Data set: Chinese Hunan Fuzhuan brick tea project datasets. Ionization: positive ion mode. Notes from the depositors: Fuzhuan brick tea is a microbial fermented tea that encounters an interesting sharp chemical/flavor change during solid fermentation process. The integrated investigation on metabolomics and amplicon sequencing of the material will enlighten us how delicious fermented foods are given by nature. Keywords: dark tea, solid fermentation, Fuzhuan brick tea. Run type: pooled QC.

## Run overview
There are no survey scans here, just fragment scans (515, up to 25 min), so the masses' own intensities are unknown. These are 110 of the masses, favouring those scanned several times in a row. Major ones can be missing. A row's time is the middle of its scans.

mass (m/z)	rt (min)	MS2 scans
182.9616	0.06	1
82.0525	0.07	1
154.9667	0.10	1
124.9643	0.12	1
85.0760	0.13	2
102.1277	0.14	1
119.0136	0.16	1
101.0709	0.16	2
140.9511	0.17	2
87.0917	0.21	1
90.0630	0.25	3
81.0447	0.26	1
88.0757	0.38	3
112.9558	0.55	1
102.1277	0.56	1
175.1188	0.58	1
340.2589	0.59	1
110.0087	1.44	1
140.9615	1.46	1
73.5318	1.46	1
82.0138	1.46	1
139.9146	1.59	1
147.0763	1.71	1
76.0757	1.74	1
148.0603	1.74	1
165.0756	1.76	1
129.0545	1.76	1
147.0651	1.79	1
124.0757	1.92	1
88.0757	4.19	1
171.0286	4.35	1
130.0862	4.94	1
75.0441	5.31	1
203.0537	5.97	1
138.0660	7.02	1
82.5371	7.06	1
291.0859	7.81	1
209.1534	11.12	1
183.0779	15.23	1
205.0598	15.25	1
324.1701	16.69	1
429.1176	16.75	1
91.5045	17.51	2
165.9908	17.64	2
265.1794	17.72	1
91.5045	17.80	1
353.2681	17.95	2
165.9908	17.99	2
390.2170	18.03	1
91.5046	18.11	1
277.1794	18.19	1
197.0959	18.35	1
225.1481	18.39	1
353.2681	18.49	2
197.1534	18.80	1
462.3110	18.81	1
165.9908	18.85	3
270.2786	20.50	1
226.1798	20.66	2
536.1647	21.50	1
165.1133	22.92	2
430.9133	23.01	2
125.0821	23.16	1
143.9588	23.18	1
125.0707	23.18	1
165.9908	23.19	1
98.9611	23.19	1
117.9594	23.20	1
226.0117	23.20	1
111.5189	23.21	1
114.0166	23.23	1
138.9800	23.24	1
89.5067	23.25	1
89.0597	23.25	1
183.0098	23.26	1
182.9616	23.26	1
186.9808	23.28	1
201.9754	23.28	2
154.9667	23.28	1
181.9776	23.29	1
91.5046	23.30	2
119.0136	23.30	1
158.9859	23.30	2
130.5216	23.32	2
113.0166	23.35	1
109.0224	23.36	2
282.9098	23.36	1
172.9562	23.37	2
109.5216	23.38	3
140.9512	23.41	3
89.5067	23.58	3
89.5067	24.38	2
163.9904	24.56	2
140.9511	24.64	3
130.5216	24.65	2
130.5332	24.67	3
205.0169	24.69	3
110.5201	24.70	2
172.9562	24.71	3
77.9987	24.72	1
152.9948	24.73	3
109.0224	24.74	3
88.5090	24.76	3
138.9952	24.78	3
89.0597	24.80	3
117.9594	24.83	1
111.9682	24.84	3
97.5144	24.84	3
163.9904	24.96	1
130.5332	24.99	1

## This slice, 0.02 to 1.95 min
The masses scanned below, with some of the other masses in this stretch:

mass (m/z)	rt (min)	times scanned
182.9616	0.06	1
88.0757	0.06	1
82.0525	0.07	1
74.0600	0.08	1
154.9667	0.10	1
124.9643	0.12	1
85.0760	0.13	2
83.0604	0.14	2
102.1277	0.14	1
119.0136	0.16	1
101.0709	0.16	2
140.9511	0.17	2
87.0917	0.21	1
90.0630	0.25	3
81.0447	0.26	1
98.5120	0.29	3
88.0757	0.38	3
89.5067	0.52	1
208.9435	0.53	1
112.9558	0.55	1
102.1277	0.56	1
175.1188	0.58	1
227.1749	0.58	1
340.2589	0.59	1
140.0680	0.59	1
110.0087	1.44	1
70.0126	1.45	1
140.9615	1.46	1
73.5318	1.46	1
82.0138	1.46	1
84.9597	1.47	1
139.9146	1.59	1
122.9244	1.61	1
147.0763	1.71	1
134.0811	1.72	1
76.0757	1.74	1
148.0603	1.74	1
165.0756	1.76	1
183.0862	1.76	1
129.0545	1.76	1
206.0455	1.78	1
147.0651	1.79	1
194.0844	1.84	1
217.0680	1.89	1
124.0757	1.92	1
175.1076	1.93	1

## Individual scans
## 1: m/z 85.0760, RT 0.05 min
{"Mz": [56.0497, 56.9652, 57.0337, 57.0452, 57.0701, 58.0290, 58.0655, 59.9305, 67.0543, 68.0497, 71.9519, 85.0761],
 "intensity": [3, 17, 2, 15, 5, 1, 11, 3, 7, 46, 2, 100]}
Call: Likely formula C4H8N2 ([M+H]+, ion C4H9N2+).
Peaks: 56.0497 = C3H6N+ (loss of CH3N) | 57.0452 = C2H5N2+ (loss of C2H4) | 58.0655 = C3H8N+ (loss of HCN) | 68.0497 = C4H6N+ (loss of NH3) | 85.0761 = C4H9N2+ precursor

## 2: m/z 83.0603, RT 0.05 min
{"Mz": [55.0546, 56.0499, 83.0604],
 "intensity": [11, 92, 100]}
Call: Likely formula C4H6N2 ([M+H]+, ion C4H7N2+).
Candidates for C4H6N2 [M+H]+, with the chance of each: Fomepizole, Cc1cn[nH]c1, p=0.35 | 1-Methylimidazole, Cn1ccnc1, p=0.12 | 4-methylimidazole, Cc1cnc[nH]1, p=0.08 | none of these, p=0.45
Peaks: 56.0499 = C3H6N+ (loss of HCN) | 83.0604 = C4H7N2+ precursor

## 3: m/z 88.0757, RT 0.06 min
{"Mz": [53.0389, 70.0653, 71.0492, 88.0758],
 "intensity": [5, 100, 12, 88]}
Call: Likely formula C4H9NO ([M+H]+, ion C4H10NO+).
Candidates for C4H9NO [M+H]+, with the chance of each: 3-aminobut-3-en-2-ol, C=C(N)C(C)O, p=0.12 | 1-aminobut-3-en-1-ol, C=CCC(N)O, p=0.04 | 2-methylazetidin-2-ol, CC1(O)CCN1, p=0.04 | none of these, p=0.80
Peaks: 53.0389 = C4H5+ (loss of H2O + NH3) | 70.0653 = C4H8N+ (loss of H2O) | 71.0492 = C4H7O+ (loss of NH3) | 88.0758 = C4H10NO+ precursor

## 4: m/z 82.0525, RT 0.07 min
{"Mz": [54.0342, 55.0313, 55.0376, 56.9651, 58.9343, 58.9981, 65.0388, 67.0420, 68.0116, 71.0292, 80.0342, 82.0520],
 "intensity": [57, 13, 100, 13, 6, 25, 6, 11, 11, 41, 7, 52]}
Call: Not annotated.

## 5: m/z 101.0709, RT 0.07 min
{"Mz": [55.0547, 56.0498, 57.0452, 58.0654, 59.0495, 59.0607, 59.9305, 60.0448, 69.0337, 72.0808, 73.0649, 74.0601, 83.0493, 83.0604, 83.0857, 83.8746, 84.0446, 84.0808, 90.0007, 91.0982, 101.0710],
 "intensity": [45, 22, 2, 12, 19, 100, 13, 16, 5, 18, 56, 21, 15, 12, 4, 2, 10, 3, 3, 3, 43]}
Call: Likely formula C4H8N2O ([M+H]+, ion C4H9N2O+).
Candidates for C4H8N2O [M+H]+, with the chance of each: CC(=O)N(C)C=N (in silico), p=0.14 | N'-ethenylacetohydrazide, C=CNNC(C)=O, p=0.03 | none of these, p=0.83
Peaks: 56.0498 = C3H6N+ (loss of CH3NO) | 58.0654 = C3H8N+ (loss of HNCO) | 59.0495 = C3H7O+ (loss of CH2N2) | 59.0607 = C2H7N2+ (loss of C2H2O) | 60.0448 = C2H6NO+ (loss of C2H3N) | 74.0601 = C3H8NO+ (loss of HCN) | 83.0604 = C4H7N2+ (loss of H2O) | 84.0446 = C4H6NO+ (loss of NH3) | 101.0710 = C4H9N2O+ precursor

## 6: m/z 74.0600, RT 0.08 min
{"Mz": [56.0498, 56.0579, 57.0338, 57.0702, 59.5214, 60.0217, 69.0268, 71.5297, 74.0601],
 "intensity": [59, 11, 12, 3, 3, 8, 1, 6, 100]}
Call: Ion formula C3H8NO+; adduct and structure open. Possibly formed in the source.
Peaks: 56.0498 = C3H6N+ (loss of H2O) | 57.0338 = C3H5O+ (loss of NH3) | 74.0601 = C3H8NO+ precursor

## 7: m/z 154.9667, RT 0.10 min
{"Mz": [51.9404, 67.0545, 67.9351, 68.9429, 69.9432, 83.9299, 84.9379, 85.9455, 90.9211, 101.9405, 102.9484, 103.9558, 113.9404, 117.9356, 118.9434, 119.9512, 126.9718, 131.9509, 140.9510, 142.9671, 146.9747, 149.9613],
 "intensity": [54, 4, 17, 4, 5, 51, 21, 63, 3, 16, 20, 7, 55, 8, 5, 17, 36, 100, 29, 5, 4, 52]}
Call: Reads as inorganic or metal-containing ion.

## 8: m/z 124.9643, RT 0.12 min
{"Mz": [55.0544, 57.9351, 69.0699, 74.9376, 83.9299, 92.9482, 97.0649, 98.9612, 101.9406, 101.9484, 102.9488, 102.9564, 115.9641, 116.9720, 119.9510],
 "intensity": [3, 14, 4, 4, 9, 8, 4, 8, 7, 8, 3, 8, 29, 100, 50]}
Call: Reads as inorganic or metal-containing ion.

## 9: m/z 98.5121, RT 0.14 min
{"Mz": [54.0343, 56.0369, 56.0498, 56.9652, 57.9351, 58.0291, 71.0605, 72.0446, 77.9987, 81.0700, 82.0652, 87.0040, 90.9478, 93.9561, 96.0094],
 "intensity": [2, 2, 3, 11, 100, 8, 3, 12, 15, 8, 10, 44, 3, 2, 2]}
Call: No confident match or formula.

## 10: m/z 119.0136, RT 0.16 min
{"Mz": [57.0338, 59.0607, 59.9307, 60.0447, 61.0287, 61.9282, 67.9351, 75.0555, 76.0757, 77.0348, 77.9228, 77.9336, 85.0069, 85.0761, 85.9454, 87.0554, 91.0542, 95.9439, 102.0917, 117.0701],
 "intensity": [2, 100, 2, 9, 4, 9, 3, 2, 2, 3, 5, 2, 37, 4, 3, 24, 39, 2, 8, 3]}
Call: Unassigned.

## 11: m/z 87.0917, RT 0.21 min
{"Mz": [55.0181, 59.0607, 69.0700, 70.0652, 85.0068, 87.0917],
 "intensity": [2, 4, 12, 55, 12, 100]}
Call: Likely formula C4H10N2 ([M+H]+, ion C4H11N2+).
Candidates for C4H10N2 [M+H]+, with the chance of each: 3-methylcyclopropane-1,2-diamine, CC1C(N)C1N, p=0.06 | 2-methylpropanimidamide, CC(C)C(=N)N, p=0.03 | 1-Aminopyrrolidine, NN1CCCC1, p=0.03 | none of these, p=0.88
Peaks: 59.0607 = C2H7N2+ (loss of C2H4) | 70.0652 = C4H8N+ (loss of NH3) | 87.0917 = C4H11N2+ precursor

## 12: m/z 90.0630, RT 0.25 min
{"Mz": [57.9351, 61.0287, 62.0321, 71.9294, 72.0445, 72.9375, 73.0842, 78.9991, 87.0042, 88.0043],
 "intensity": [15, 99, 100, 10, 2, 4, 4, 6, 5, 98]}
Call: Precursor loses C2H4 to 62.0321.

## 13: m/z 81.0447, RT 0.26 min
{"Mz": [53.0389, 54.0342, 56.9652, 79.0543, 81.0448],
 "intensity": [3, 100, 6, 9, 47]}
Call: Tentative composition C4H5N2+. The call may need more than this one scan.
Candidates for C4H4N2 [M+H]+, with the chance of each: Pyrazine, c1cnccn1, p=0.18 | Pyrimidine, c1cncnc1, p=0.10 | Pyridazine, c1ccnnc1, p=0.03 | none of these, p=0.69
Peaks: 54.0342 = C3H4N+ (loss of HCN) | 81.0448 = C4H5N2+ precursor

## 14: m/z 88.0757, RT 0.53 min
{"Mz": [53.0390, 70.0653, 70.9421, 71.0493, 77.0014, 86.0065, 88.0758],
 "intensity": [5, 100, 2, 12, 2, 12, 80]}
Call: Likely formula C4H9NO ([M+H]+, ion C4H10NO+).
Candidates for C4H9NO [M+H]+, with the chance of each: 3-aminobut-3-en-2-ol, C=C(N)C(C)O, p=0.12 | 1-aminobut-3-en-1-ol, C=CCC(N)O, p=0.04 | 2-methylazetidin-2-ol, CC1(O)CCN1, p=0.04 | none of these, p=0.80
Peaks: 53.0390 = C4H5+ (loss of H2O + NH3) | 70.0653 = C4H8N+ (loss of H2O) | 71.0493 = C4H7O+ (loss of NH3) | 88.0758 = C4H10NO+ precursor

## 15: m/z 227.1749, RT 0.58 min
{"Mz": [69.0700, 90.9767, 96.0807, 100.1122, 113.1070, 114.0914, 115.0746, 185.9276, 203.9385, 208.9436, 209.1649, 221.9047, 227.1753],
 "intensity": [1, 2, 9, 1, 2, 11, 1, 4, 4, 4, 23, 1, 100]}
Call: Ion formula C12H23N2O2+; adduct and structure open.
Peaks: 96.0807 = C6H10N+ (loss of C6H13NO2) | 113.1070 = C6H13N2+ (loss of C6H10O2) | 114.0914 = C6H12NO+ (loss of C6H11NO) | 209.1649 = C12H21N2O+ (loss of H2O) | 227.1753 = C12H23N2O2+ precursor

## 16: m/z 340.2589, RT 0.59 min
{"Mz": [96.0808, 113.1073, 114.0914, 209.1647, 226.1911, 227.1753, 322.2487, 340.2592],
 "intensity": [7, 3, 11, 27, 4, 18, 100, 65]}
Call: Likely O=C1CCCCCNC(=O)CCCCCNC(=O)CCCCCN1 (C18H33N3O3, [M+H]+). Likely class: Lactams.
Candidates for C18H33N3O3 [M+H]+, with the chance of each: O=C1CCCCCNC(=O)CCCCCNC(=O)CCCCCN1, p=0.74 | none of these, p=0.26
Peaks: 96.0808 = C6H10N+ | 114.0914 = C6H12NO+ | 209.1647 = C12H21N2O+ (loss of C6H13NO2) | 226.1911 = C12H24N3O+ (loss of C6H10O2) | 227.1753 = C12H23N2O2+ (loss of C6H11NO) | 322.2487 = C18H32N3O2+ (loss of H2O) | 340.2592 = C18H34N3O3+ precursor

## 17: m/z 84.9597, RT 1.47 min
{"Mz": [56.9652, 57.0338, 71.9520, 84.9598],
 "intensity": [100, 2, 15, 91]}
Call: Reads as inorganic or metal-containing ion.

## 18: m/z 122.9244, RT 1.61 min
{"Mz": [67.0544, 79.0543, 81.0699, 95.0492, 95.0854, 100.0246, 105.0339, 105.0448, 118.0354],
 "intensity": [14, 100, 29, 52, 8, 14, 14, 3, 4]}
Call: Not annotated.

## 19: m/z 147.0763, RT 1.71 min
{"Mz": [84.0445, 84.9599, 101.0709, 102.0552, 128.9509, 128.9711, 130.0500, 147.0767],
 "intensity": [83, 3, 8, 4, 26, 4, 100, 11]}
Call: Likely Glutamine, NC(=O)CCC(N)C(=O)O (C5H10N2O3, [M+H]+). Likely class: Carboxylic acids and derivatives.
Candidates for C5H10N2O3 [M+H]+, with the chance of each: Glutamine, NC(=O)CCC(N)C(=O)O, p=0.90 | none of these, p=0.10
Peaks: 84.0445 = C4H6NO+ (loss of CH5NO2) | 101.0709 = C4H9N2O+ (loss of CH2O2) | 130.0500 = C5H8NO3+ (loss of NH3) | 147.0767 = C5H11N2O3+ precursor

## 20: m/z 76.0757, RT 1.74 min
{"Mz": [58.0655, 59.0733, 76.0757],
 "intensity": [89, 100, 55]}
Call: C3H9NO, seen as [M+H]+; assigned to Trimethylamine N-oxide, C[N+](C)(C)[O-]. Likely class: Organonitrogen compounds.
Candidates for C3H9NO [M+H]+, with the chance of each: Trimethylamine N-oxide, C[N+](C)(C)[O-], p=0.90 | none of these, p=0.10
Peaks: 58.0655 = C3H8N+ (loss of H2O) | 76.0757 = C3H10NO+ precursor

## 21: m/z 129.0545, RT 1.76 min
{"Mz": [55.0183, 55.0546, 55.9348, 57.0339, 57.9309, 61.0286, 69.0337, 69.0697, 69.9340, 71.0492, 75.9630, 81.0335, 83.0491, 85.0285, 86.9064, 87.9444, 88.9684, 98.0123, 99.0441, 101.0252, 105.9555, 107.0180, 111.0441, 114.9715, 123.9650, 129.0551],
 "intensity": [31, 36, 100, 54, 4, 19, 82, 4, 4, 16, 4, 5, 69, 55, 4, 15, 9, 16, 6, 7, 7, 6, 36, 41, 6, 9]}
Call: Ion formula C6H9O3+; adduct and structure open.
Candidates for C6H10O4 [M+H-H2O]+, with the chance of each: Isosorbide, OC1COC2C(O)COC12, p=0.18 | Glucal, OCC1OC=CC(O)C1O, p=0.06 | none of these, p=0.76
Peaks: 55.0183 = C3H3O+ (loss of C3H6O2) | 55.0546 = C4H7+ (loss of C2H2O3) | 57.0339 = C3H5O+ (loss of C3H4O2) | 61.0286 = C2H5O2+ (loss of C4H4O) | 69.0337 = C4H5O+ (loss of C2H4O2) | 71.0492 = C4H7O+ (loss of C2H2O2) | 81.0335 = C5H5O+ (loss of CH4O2) | 83.0491 = C5H7O+ (loss of CH2O2) | 85.0285 = C4H5O2+ (loss of C2H4O) | 99.0441 = C5H7O2+ (loss of CH2O) | 111.0441 = C6H7O2+ (loss of H2O) | 129.0551 = C6H9O3+ precursor

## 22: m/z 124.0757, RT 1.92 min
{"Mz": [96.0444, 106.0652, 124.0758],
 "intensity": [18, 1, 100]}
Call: Likely formula C7H9NO ([M+H]+, ion C7H10NO+). This scan alone may not settle the call.
Candidates for C7H9NO [M+H]+, with the chance of each: 2-ethoxypyridine, CCOc1ccccn1, p=0.30 | 3-ethoxypyridine, CCOc1cccnc1, p=0.11 | none of these, p=0.59
Peaks: 96.0444 = C5H6NO+ (loss of C2H4) | 124.0758 = C7H10NO+ precursor

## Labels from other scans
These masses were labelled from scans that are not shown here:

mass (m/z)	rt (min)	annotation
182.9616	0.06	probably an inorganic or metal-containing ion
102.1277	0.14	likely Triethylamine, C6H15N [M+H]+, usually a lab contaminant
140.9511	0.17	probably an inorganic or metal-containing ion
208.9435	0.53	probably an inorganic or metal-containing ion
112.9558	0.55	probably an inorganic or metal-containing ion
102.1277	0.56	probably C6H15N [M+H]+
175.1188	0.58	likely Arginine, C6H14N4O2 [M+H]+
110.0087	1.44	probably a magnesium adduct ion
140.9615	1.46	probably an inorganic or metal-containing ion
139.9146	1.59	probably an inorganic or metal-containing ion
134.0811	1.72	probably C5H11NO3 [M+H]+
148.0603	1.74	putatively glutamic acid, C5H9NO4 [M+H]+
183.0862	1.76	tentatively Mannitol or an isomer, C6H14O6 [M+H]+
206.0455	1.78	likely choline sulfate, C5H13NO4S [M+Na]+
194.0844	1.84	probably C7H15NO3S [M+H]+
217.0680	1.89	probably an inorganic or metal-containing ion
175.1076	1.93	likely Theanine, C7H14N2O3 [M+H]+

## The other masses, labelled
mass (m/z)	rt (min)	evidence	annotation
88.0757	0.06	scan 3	probably C4H9NO [M+H]+
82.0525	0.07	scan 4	unknown
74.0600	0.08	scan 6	C3H8NO+
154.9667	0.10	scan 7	probably an inorganic or metal-containing ion
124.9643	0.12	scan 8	probably an inorganic or metal-containing ion
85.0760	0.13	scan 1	probably C4H8N2 [M+H]+
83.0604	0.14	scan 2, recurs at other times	probably C4H6N2 [M+H]+ (perhaps background, or a peak's tail)
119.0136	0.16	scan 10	unknown
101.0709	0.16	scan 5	probably C4H8N2O [M+H]+
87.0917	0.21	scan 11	probably C4H10N2 [M+H]+
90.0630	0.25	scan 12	unknown
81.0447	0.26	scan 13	tentatively C4H5N2+
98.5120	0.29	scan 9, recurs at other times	unknown (perhaps background, or a peak's tail)
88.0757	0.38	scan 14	probably C4H9NO [M+H]+
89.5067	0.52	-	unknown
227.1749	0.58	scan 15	C12H23N2O2+
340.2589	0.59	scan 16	likely O=C1CCCCCNC(=O)CCCCCNC(=O)CCCCCN1, C18H33N3O3 [M+H]+, usually a lab contaminant
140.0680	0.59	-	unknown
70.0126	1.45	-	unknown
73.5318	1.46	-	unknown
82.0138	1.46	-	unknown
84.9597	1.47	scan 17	probably an inorganic or metal-containing ion
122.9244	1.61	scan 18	unknown
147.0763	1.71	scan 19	likely Glutamine, C5H10N2O3 [M+H]+
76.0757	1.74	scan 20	Trimethylamine N-oxide, C3H9NO [M+H]+
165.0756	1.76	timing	probably [M+H-H2O]+ of the molecule that gives 183.0862 (tentatively Mannitol or an isomer)
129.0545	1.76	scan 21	C6H9O3+
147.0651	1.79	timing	probably [M+H-2H2O]+ of the molecule that gives 183.0862 (tentatively Mannitol or an isomer)
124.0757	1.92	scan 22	probably C7H9NO [M+H]+

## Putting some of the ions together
- At 1.76 min, 3 masses probably come from one molecule, tentatively Mannitol or an isomer (C6H14O6): 183.0862 [M+H]+, 165.0756 [M+H-H2O]+ and 147.0651 [M+H-2H2O]+.